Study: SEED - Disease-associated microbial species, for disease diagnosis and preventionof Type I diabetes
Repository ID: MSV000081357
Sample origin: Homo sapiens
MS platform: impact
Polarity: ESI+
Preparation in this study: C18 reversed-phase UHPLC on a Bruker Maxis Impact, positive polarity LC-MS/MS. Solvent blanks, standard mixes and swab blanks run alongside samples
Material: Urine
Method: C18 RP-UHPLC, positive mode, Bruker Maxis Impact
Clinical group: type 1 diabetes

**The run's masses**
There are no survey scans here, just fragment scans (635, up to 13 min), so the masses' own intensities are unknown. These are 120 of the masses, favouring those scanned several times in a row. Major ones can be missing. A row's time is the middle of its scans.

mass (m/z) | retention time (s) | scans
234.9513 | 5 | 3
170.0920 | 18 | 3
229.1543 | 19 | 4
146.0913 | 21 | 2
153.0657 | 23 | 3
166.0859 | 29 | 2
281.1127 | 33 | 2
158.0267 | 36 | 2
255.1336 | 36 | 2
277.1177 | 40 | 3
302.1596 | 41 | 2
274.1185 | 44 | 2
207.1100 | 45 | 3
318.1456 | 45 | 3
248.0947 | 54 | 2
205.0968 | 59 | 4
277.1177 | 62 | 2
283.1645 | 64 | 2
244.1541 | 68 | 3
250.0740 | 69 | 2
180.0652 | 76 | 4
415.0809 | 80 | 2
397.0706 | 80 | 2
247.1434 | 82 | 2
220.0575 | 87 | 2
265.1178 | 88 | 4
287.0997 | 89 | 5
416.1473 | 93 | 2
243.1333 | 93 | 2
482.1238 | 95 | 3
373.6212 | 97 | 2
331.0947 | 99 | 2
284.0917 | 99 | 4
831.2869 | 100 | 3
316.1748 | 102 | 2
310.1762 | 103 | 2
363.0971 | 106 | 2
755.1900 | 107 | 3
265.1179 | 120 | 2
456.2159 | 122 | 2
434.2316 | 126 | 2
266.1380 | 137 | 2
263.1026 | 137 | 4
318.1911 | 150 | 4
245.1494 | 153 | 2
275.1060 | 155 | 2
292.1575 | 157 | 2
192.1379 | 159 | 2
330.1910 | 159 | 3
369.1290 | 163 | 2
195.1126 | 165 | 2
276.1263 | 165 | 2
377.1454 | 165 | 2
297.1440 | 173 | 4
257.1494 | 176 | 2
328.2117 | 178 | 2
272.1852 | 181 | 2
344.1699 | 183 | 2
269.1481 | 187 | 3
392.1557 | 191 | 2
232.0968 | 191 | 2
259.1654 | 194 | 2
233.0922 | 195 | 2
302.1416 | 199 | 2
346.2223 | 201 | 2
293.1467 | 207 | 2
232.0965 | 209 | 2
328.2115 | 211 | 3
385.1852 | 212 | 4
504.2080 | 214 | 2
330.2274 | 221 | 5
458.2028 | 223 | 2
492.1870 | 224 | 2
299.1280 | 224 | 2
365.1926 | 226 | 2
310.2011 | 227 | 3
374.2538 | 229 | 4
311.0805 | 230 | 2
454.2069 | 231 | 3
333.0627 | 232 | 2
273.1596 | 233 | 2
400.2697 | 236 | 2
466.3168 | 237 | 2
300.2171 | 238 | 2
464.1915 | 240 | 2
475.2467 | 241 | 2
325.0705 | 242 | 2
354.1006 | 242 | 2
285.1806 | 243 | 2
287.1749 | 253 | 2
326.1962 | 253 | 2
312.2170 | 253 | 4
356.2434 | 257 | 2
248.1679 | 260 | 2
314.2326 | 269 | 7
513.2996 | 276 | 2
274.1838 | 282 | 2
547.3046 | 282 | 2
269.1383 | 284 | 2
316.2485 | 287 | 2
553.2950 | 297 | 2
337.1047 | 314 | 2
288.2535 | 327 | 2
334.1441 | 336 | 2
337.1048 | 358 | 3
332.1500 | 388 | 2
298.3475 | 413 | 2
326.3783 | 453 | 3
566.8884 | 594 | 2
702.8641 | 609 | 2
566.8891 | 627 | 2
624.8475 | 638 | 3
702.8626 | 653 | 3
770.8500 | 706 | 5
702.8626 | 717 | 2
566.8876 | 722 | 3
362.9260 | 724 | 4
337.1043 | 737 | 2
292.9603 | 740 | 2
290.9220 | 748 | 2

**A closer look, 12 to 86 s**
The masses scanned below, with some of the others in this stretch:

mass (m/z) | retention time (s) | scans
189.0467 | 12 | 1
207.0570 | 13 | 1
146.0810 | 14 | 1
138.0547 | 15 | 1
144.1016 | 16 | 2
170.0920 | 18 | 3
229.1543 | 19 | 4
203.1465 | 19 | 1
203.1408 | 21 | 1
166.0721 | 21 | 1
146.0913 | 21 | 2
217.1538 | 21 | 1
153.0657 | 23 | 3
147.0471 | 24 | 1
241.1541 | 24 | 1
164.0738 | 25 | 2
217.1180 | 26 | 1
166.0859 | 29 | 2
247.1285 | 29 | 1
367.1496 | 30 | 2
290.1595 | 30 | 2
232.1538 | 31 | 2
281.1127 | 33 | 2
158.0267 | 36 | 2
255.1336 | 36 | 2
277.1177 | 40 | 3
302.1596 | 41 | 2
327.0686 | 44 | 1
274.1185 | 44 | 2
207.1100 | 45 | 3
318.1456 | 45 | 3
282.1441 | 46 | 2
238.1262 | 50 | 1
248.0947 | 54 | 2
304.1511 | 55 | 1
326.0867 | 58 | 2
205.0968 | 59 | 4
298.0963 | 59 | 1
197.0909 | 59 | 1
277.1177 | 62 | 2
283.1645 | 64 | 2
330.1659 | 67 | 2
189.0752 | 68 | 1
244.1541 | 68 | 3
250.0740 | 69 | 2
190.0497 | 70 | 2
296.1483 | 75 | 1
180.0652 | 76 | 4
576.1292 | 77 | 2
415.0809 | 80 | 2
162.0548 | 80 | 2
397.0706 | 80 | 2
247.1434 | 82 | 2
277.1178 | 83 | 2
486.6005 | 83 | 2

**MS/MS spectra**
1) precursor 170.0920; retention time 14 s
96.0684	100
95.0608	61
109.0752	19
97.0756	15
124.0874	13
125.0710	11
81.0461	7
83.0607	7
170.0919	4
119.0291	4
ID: Putatively 3-methylhistidine (C7H11N3O2, [M+H]+): Cn1cncc1CC(N)C(=O)O The isomer 1-Methyl-L-histidine (Cn1cnc(CC(N)C(=O)O)c1) fits about as well.
Peaks:
- 170.0919: C7H12N3O2+ precursor
- 125.0710: C6H9N2O+
- 109.0752: C6H9N2+
- 97.0756: C5H9N2+
- 95.0608: C5H7N2+
- 83.0607: C4H7N2+

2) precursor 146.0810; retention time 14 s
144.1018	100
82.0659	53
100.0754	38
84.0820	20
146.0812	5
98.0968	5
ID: Tentative composition C6H12NO3+. This spectrum alone may not be enough to confirm it.

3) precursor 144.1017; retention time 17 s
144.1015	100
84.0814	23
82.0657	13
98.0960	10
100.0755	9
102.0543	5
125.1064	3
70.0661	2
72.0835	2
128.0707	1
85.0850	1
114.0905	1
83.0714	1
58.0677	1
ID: Composition C7H14NO2+; not identified further. Estimated probability 1.00.
Peaks:
- 144.1015: C7H14NO2+ precursor
- 128.0707: C6H10NO2+
- 114.0905: C6H12NO+
- 102.0543: C4H8NO2+
- 100.0755: C5H10NO+
- 98.0960: C6H12N+
- 84.0814: C5H10N+
- 82.0657: C5H8N+
- 70.0661: C4H8N+

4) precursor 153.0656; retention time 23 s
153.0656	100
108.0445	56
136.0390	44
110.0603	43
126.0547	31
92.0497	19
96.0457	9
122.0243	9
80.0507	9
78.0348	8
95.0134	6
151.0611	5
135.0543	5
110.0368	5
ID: Level 3: C7H8N2O2 | [M+H]+ | N1-Methyl-2-pyridone-5-carboxamide or isomer | Cn1cc(C(=N)O)ccc1=O.
Peaks:
- 136.0390: C7H6NO2+
- 135.0543: C7H7N2O+
- 122.0243: C6H4NO2+
- 110.0603: C6H8NO+
- 108.0445: C6H6NO+
- 92.0497: C6H6N+
- 78.0348: C5H4N+

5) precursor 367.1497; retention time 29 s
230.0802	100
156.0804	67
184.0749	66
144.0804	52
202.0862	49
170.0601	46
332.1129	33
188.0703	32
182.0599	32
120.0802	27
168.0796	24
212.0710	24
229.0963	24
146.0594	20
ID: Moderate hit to 1-beta-D-Glucopyranosyl-L-tryptophan, NC(Cc1cn(C2OC(CO)C(O)C(O)C2O)c2ccccc12)C(=O)O; C17H22N2O7 as [M+H]+. The formula is firmer than the structure.
Peaks:
- 332.1129: C17H18NO6+
- 230.0802: C13H12NO3+
- 229.0963: C13H13N2O2+
- 202.0862: C12H12NO2+
- 188.0703: C11H10NO2+
- 184.0749: C12H10NO+
- 182.0599: C12H8NO+
- 170.0601: C11H8NO+
- 156.0804: C11H10N+
- 146.0594: C9H8NO+
- 144.0804: C10H10N+

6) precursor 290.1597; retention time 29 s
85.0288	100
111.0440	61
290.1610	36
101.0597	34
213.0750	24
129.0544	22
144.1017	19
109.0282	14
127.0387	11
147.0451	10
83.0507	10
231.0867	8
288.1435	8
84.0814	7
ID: Level 3: CAR 6:1;O2 | C13H23NO6 | [M+H]+.
Peaks:
- 290.1610: C13H24NO6+ precursor
- 231.0867: C10H15O6+
- 213.0750: C10H13O5+
- 147.0451: C9H7O2+
- 144.1017: C7H14NO2+
- 129.0544: C6H9O3+
- 127.0387: C6H7O3+
- 111.0440: C6H7O2+
- 109.0282: C6H5O2+
- 101.0597: C5H9O2+
- 85.0288: C4H5O2+
- 84.0814: C5H10N+

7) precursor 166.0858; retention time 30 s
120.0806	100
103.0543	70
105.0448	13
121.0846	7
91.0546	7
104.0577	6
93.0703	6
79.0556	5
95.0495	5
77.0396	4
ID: Neutral formula C9H11NO2 ([M+H]+); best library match Phenylalanine, SMILES NC(Cc1ccccc1)C(=O)O.
Peaks:
- 120.0806: C8H10N+ phenylalanine immonium
- 103.0543: C8H7+
- 95.0495: C6H7O+
- 93.0703: C7H9+ (*Cc1ccccc1)
- 91.0546: C7H7+ benzyl/tropylium

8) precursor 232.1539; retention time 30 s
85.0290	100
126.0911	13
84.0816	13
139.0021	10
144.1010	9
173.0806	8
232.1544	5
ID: Lipid: CAR 4:0 (C11H21NO4, [M+H]+).
Peaks:
- 232.1544: C11H22NO4+ precursor
- 173.0806: C8H13O4+
- 144.1010: C7H14NO2+
- 126.0911: C7H12NO+
- 85.0290: C4H5O2+
- 84.0816: C5H10N+

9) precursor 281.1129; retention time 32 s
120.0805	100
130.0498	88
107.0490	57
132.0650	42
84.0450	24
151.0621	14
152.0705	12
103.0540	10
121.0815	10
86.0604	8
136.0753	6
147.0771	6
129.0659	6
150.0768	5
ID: Ion C13H17N2O5+, likely [M+H]+ of C13H16N2O5; structure open. Estimated probability 0.98.
Peaks:
- 152.0705: C8H10NO2+
- 151.0621: C8H9NO2+•
- 150.0768: C5H12NO4+
- 147.0771: C5H11N2O3+
- 136.0753: C8H10NO+
- 132.0650: C5H10NO3+
- 130.0498: C5H8NO3+
- 129.0659: C5H9N2O2+
- 120.0805: C8H10N+
- 107.0490: C7H7O+
- 103.0540: C8H7+
- 86.0604: C4H8NO+
- 84.0450: C4H6NO+
Candidates for C13H16N2O5 [M+H]+, with the chance of each:
- 3-hydroxyphenylacetoylglutamine, NC(=O)CCC(NC(=O)Cc1cccc(O)c1)C(=O)O (0.07)
- NC(=O)CCC(NC(=O)Cc1ccc(O)cc1)C(=O)O (in silico) (0.04)
- none of these (0.89)

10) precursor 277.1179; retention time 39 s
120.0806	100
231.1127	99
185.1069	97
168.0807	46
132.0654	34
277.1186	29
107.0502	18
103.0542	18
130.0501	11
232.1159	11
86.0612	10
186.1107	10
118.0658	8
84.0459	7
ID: Ion C14H17N2O4+, likely [M+H]+ of C14H16N2O4; structure open. Estimated probability 0.93. Likely class: Carboxylic acids and derivatives.
Peaks:
- 231.1127: C13H15N2O2+
- 185.1069: C12H13N2+
- 168.0807: C12H10N+
- 132.0654: C5H10NO3+
- 130.0501: C5H8NO3+
- 120.0806: C8H10N+
- 118.0658: C8H8N+
- 107.0502: C7H7O+
- 103.0542: C8H7+
Candidates for C14H16N2O4 [M+H]+, with the chance of each:
- N#CCCC(NC(Cc1ccccc1)C(=O)O)C(=O)O (in silico) (0.16)
- none of these (0.84)

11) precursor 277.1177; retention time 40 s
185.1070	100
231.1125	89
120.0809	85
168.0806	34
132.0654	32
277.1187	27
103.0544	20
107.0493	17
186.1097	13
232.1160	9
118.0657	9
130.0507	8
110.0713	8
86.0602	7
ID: Ion C14H17N2O4+, likely [M+H]+ of C14H16N2O4; structure open. Estimated probability 0.93. Likely class: Carboxylic acids and derivatives.
Peaks:
- 277.1187: C14H17N2O4+ precursor
- 231.1125: C13H15N2O2+
- 185.1070: C12H13N2+
- 168.0806: C12H10N+
- 132.0654: C5H10NO3+
- 130.0507: C5H8NO3+
- 120.0809: C8H10N+
- 118.0657: C8H8N+
- 107.0493: C7H7O+
- 103.0544: C8H7+
- 86.0602: C4H8NO+
Candidates for C14H16N2O4 [M+H]+, with the chance of each:
- N#CCCC(NC(Cc1ccccc1)C(=O)O)C(=O)O (in silico) (0.16)
- none of these (0.84)

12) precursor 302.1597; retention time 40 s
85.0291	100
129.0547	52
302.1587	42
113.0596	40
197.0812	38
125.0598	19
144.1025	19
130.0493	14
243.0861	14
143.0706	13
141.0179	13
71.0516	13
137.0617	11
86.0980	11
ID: CAR 7:2;O2, C14H23NO6, [M+H]+; acylcarnitine by its class-specific fragments.
Peaks:
- 302.1587: C14H24NO6+ precursor
- 243.0861: C11H15O6+
- 197.0812: C10H13O4+
- 144.1025: C7H14NO2+
- 143.0706: C7H11O3+
- 141.0179: C6H5O4+
- 130.0493: C5H8NO3+
- 129.0547: C6H9O3+
- 125.0598: C7H9O2+
- 113.0596: C6H9O2+
- 85.0291: C4H5O2+

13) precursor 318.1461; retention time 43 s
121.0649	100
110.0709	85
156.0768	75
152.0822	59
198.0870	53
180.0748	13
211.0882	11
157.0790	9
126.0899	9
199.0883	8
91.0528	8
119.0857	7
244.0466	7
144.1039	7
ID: Ion C16H20N3O4+, likely [M+H]+ of C16H19N3O4; structure open. Estimated probability 0.92.
Peaks:
- 198.0870: C8H12N3O3+
- 156.0768: C6H10N3O2+
- 152.0822: C7H10N3O+
- 121.0649: C8H9O+
- 119.0857: C9H11+
- 110.0709: C5H8N3+

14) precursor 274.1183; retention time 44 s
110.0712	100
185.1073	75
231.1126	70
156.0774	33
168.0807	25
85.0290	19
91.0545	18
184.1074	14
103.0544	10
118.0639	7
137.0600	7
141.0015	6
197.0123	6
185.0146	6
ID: Ion C14H16N3O3+, likely [M+H]+ of C14H15N3O3; structure open. Estimated probability 0.95.
Peaks:
- 231.1126: C13H15N2O2+
- 185.1073: C12H13N2+
- 168.0807: C12H10N+
- 156.0774: C6H10N3O2+
- 137.0600: C8H9O2+
- 110.0712: C5H8N3+
- 103.0544: C8H7+
- 91.0545: C7H7+
- 85.0290: C4H5O2+
Candidates for C14H15N3O3 [M+H]+, with the chance of each:
- O=C(Cc1ccccc1)NC(Cc1cnc[nH]1)C(=O)O (0.15)
- none of these (0.85)

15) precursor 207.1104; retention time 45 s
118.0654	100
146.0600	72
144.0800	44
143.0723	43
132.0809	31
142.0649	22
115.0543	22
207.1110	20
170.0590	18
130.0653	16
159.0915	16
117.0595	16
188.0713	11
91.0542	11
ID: Composition C9H16N2NaO2+; not identified further. Another ion of the same compound would help confirm this. Some main peaks are unassigned, so the spectrum may be mixed.

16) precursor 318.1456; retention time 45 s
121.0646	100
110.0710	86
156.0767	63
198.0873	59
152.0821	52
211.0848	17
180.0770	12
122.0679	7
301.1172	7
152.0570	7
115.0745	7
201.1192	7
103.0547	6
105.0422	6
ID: Ion C16H20N3O4+, likely [M+H]+ of C16H19N3O4; structure open. Estimated probability 0.92. Likely class: Carboxylic acids and derivatives.
Peaks:
- 301.1172: C16H17N2O4+
- 211.0848: C10H13NO4+•
- 198.0873: C8H12N3O3+
- 180.0770: C8H10N3O2+
- 156.0767: C6H10N3O2+
- 152.0821: C7H10N3O+
- 121.0646: C8H9O+
- 115.0745: C6H11O2+
- 110.0710: C5H8N3+
- 103.0547: C8H7+

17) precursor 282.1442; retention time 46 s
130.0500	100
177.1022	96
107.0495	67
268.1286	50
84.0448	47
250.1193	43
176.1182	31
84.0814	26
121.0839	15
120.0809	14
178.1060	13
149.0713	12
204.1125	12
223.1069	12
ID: Tentative composition C13H20N3O4+. This scan alone may not settle the call. Estimated probability 0.74.
Peaks:
- 268.1286: C12H18N3O4+
- 250.1193: C12H16N3O3+
- 223.1069: C11H15N2O3+
- 204.1125: C11H14N3O+
- 177.1022: C10H13N2O+
- 176.1182: C10H14N3+
- 149.0713: C8H9N2O+
- 130.0500: C5H8NO3+
- 120.0809: C8H10N+
- 107.0495: C7H7O+
- 84.0814: C5H10N+
- 84.0448: C4H6NO+

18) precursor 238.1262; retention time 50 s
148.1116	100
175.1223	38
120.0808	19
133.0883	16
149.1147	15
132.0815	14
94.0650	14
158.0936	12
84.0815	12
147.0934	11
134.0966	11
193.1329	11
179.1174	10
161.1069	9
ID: Composition C12H17N2O3+; not identified further. What was isolated is the M+1 isotope of that ion. Estimated probability 0.93.

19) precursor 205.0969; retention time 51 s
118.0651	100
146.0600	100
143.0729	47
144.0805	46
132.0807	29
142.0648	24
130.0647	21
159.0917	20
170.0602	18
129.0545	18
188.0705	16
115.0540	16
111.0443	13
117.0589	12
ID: Neutral formula C11H12N2O2 ([M+H]+); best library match Tryptophan, SMILES NC(Cc1c[nH]c2ccccc12)C(=O)O.
Peaks:
- 188.0705: C11H10NO2+
- 170.0602: C11H8NO+
- 159.0917: C10H11N2+ tryptophan immonium
- 146.0600: C9H8NO+
- 144.0805: C10H10N+
- 143.0729: C10H9N+•
- 142.0648: C10H8N+
- 132.0807: C9H10N+ (*Cc1c[nH]c2ccccc12)
- 130.0647: C9H8N+ indolylmethyl (quinolinium)
- 118.0651: C8H8N+ (*c1c[nH]c2ccccc12)
- 115.0540: C9H7+

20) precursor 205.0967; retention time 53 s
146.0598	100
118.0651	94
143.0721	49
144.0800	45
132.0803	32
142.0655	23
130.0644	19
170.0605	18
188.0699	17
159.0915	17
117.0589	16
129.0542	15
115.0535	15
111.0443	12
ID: [M+H]+, C11H12N2O2, NC(Cc1c[nH]c2ccccc12)C(=O)O, Tryptophan [level 2].
Peaks:
- 188.0699: C11H10NO2+
- 170.0605: C11H8NO+
- 159.0915: C10H11N2+ tryptophan immonium
- 146.0598: C9H8NO+
- 144.0800: C10H10N+
- 143.0721: C10H9N+•
- 142.0655: C10H8N+
- 132.0803: C9H10N+ (*Cc1c[nH]c2ccccc12)
- 130.0644: C9H8N+ indolylmethyl (quinolinium)
- 118.0651: C8H8N+ (*c1c[nH]c2ccccc12)
- 115.0535: C9H7+

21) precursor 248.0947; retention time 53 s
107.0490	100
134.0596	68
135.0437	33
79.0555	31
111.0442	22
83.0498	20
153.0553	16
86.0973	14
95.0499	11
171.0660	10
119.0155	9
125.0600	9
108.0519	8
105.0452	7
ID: Tentative composition C10H18NO4S+. This scan alone may not settle the call. Estimated probability 0.76.
Peaks:
- 171.0660: C8H11O4+
- 153.0553: C8H9O3+
- 135.0437: C8H7O2+
- 134.0596: C8H8NO+
- 125.0600: C7H9O2+
- 119.0155: C4H7O2S+
- 111.0442: C6H7O2+
- 107.0490: C7H7O+
- 95.0499: C6H7O+
- 86.0973: C5H12N+
- 83.0498: C5H7O+

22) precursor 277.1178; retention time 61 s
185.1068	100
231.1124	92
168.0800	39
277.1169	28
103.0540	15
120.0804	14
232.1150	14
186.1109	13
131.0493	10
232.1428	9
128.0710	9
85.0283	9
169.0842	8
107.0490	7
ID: Ion C14H17N2O4+, likely [M+H]+ of C14H16N2O4; structure open. Estimated probability 0.95.
Peaks:
- 231.1124: C13H15N2O2+
- 185.1068: C12H13N2+
- 168.0800: C12H10N+
- 131.0493: C9H7O+
- 128.0710: C6H10NO2+
- 120.0804: C8H10N+
- 107.0490: C7H7O+
- 103.0540: C8H7+
- 85.0283: C4H5O2+
Candidates for C14H16N2O4 [M+H]+, with the chance of each:
- N#CCCC(NC(Cc1ccccc1)C(=O)O)C(=O)O (in silico) (0.16)
- none of these (0.84)

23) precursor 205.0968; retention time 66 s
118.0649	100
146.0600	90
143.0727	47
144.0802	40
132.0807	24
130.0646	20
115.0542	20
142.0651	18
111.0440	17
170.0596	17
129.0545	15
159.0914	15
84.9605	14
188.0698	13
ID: Tentative: Tryptophan (C11H12N2O2, [M+H]+), c1cccc2[nH]cc(CC(N)C(=O)O)c12, or a close isomer.
Peaks:
- 188.0698: C11H10NO2+
- 170.0596: C11H8NO+
- 159.0914: C10H11N2+
- 146.0600: C9H8NO+
- 144.0802: C10H10N+
- 143.0727: C10H9N+•
- 142.0651: C10H8N+
- 132.0807: C9H10N+
- 130.0646: C9H8N+
- 118.0649: C8H8N+
- 115.0542: C9H7+

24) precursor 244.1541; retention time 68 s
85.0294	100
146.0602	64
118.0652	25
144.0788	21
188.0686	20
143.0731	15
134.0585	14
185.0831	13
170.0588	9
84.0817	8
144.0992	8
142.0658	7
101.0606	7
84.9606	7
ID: Composition C12H22NO4+; not identified further. Estimated probability 0.94. Likely class: Fatty Acyls.
Peaks:
- 146.0602: C9H8NO+
- 143.0731: C10H9N+•
- 142.0658: C10H8N+
- 118.0652: C8H8N+
- 101.0606: C5H9O2+
- 85.0294: C4H5O2+
- 84.0817: C5H10N+

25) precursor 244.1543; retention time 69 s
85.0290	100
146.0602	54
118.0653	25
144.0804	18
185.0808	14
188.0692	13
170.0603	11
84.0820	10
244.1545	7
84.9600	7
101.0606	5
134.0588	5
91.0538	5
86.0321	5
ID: Composition C12H22NO4+; not identified further. Estimated probability 0.94.
Peaks:
- 244.1545: C12H22NO4+ precursor
- 185.0808: C9H13O4+
- 146.0602: C9H8NO+
- 144.0804: C10H10N+
- 118.0653: C8H8N+
- 101.0606: C5H9O2+
- 91.0538: C7H7+
- 85.0290: C4H5O2+

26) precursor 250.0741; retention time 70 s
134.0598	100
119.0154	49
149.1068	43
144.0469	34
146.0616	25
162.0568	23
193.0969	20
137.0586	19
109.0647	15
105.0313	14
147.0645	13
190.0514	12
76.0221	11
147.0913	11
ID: Ion C9H16NO5S+, likely [M+H]+ of C9H15NO5S; structure open. Estimated probability 0.92.
Peaks:
- 147.0645: C6H11O4+
- 144.0469: C6H10NOS+
- 134.0598: C8H8NO+
- 119.0154: C4H7O2S+
- 109.0647: C7H9O+
- 76.0221: C2H6NS+
Candidates for C9H15NO5S [M+H]+, with the chance of each:
- CC(=O)NC(CSCC(C)C(=O)O)C(=O)O (0.12)
- 2-(2-acetamido-2-carboxyethyl)sulfanylbutanoic acid, CCC(SCC(NC(C)=O)C(=O)O)C(=O)O (0.08)
- CC(=O)NC(CSCCCC(=O)O)C(=O)O (in silico) (0.03)
- none of these (0.77)

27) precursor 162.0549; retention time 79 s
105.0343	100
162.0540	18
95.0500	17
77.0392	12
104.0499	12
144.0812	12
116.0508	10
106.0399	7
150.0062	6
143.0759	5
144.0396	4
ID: Composition C9H8NO2+; not identified further. Possibly formed in the source. Estimated probability 1.00.
Peaks:
- 162.0540: C9H8NO2+ precursor
- 105.0343: C7H5O+
- 104.0499: C7H6N+
- 95.0500: C6H7O+
- 77.0392: C6H5+

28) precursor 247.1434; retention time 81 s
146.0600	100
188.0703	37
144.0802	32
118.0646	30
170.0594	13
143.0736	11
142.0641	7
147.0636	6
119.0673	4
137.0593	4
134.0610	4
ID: Composition C14H19N2O2+; not identified further. Estimated probability 1.00.
Peaks:
- 188.0703: C11H10NO2+
- 170.0594: C11H8NO+
- 146.0600: C9H8NO+
- 144.0802: C10H10N+
- 143.0736: C10H9N+•
- 137.0593: C8H9O2+
- 134.0610: C8H8NO+
- 118.0646: C8H8N+

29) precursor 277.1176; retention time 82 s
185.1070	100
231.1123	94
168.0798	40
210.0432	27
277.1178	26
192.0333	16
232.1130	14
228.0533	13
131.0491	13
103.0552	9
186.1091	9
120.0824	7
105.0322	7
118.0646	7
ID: Ion C14H17N2O4+, likely [M+H]+ of C14H16N2O4; structure open. Estimated probability 0.94. Likely class: Carboxylic acids and derivatives.
Peaks:
- 277.1178: C14H17N2O4+ precursor
- 231.1123: C13H15N2O2+
- 185.1070: C12H13N2+
- 168.0798: C12H10N+
- 131.0491: C9H7O+
- 118.0646: C8H8N+
- 103.0552: C8H7+
Candidates for C14H16N2O4 [M+H]+, with the chance of each:
- N#CCCC(NC(Cc1ccccc1)C(=O)O)C(=O)O (in silico) (0.16)
- none of these (0.84)

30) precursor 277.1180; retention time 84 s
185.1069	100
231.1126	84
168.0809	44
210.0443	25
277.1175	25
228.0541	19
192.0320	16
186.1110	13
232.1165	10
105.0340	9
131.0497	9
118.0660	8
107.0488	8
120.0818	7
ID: Ion C14H17N2O4+, likely [M+H]+ of C14H16N2O4; structure open. Estimated probability 0.93.
Peaks:
- 277.1175: C14H17N2O4+ precursor
- 231.1126: C13H15N2O2+
- 185.1069: C12H13N2+
- 168.0809: C12H10N+
- 131.0497: C9H7O+
- 120.0818: C8H10N+
- 118.0660: C8H8N+
- 107.0488: C7H7O+
- 105.0340: C7H5O+
Candidates for C14H16N2O4 [M+H]+, with the chance of each:
- N#CCCC(NC(Cc1ccccc1)C(=O)O)C(=O)O (in silico) (0.16)
- none of these (0.84)

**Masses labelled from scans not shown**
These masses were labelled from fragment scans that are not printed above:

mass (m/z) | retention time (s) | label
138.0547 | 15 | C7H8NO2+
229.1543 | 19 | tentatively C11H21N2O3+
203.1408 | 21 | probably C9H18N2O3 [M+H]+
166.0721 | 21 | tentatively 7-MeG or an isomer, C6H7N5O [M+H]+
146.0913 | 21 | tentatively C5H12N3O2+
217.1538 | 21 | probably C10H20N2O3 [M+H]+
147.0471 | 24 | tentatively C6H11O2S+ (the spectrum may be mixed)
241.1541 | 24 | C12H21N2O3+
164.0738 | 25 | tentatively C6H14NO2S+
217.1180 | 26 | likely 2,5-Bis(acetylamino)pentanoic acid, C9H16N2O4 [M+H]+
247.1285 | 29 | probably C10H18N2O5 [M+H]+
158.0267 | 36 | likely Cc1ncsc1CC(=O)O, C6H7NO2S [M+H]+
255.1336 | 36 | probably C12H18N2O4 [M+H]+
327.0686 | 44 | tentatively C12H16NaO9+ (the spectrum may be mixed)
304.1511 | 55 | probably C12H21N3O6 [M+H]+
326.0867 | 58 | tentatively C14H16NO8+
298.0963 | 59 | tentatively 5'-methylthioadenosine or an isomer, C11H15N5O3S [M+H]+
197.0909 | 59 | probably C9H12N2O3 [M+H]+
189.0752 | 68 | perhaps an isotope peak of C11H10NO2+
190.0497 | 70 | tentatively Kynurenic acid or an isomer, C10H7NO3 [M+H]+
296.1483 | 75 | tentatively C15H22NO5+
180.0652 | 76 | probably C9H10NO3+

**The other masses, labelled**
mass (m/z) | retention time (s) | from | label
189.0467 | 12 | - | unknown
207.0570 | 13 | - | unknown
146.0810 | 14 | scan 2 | tentatively C6H12NO3+
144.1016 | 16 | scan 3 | C7H14NO2+
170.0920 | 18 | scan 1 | putatively 3-methylhistidine or an isomer, C7H11N3O2 [M+H]+
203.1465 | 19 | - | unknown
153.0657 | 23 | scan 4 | tentatively N1-Methyl-2-pyridone-5-carboxamide or an isomer, C7H8N2O2 [M+H]+
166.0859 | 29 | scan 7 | putatively Phenylalanine, C9H11NO2 [M+H]+
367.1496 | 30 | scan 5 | tentatively 1-beta-D-Glucopyranosyl-L-tryptophan or an isomer, C17H22N2O7 [M+H]+
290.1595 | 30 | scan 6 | CAR 6:1;O2, C13H23NO6 [M+H]+
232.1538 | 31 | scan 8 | CAR 4:0, C11H21NO4 [M+H]+
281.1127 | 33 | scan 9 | probably C13H16N2O5 [M+H]+
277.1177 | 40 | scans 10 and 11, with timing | probably C14H16N2O4 [M+H]+, though it may just be [M+Na]+ of the molecule that gives 255.1336 (C12H18N2O4)
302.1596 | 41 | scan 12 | CAR 7:2;O2, C14H23NO6 [M+H]+
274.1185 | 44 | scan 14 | probably C14H15N3O3 [M+H]+
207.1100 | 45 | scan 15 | probably C9H16N2NaO2+ (the spectrum may be mixed)
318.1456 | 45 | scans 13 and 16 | probably C16H19N3O4 [M+H]+
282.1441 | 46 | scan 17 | tentatively C13H20N3O4+
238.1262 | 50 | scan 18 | perhaps an isotope peak of C12H17N2O3+
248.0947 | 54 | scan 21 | tentatively C10H18NO4S+
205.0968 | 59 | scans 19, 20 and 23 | putatively Tryptophan, C11H12N2O2 [M+H]+
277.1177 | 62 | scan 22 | probably C14H16N2O4 [M+H]+
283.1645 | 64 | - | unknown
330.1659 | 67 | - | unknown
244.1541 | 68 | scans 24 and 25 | C12H22NO4+
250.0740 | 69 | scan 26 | probably C9H15NO5S [M+H]+
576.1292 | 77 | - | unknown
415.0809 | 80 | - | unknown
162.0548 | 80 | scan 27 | C9H8NO2+
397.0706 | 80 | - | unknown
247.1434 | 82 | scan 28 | C14H19N2O2+
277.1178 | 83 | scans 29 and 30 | probably C14H16N2O4 [M+H]+
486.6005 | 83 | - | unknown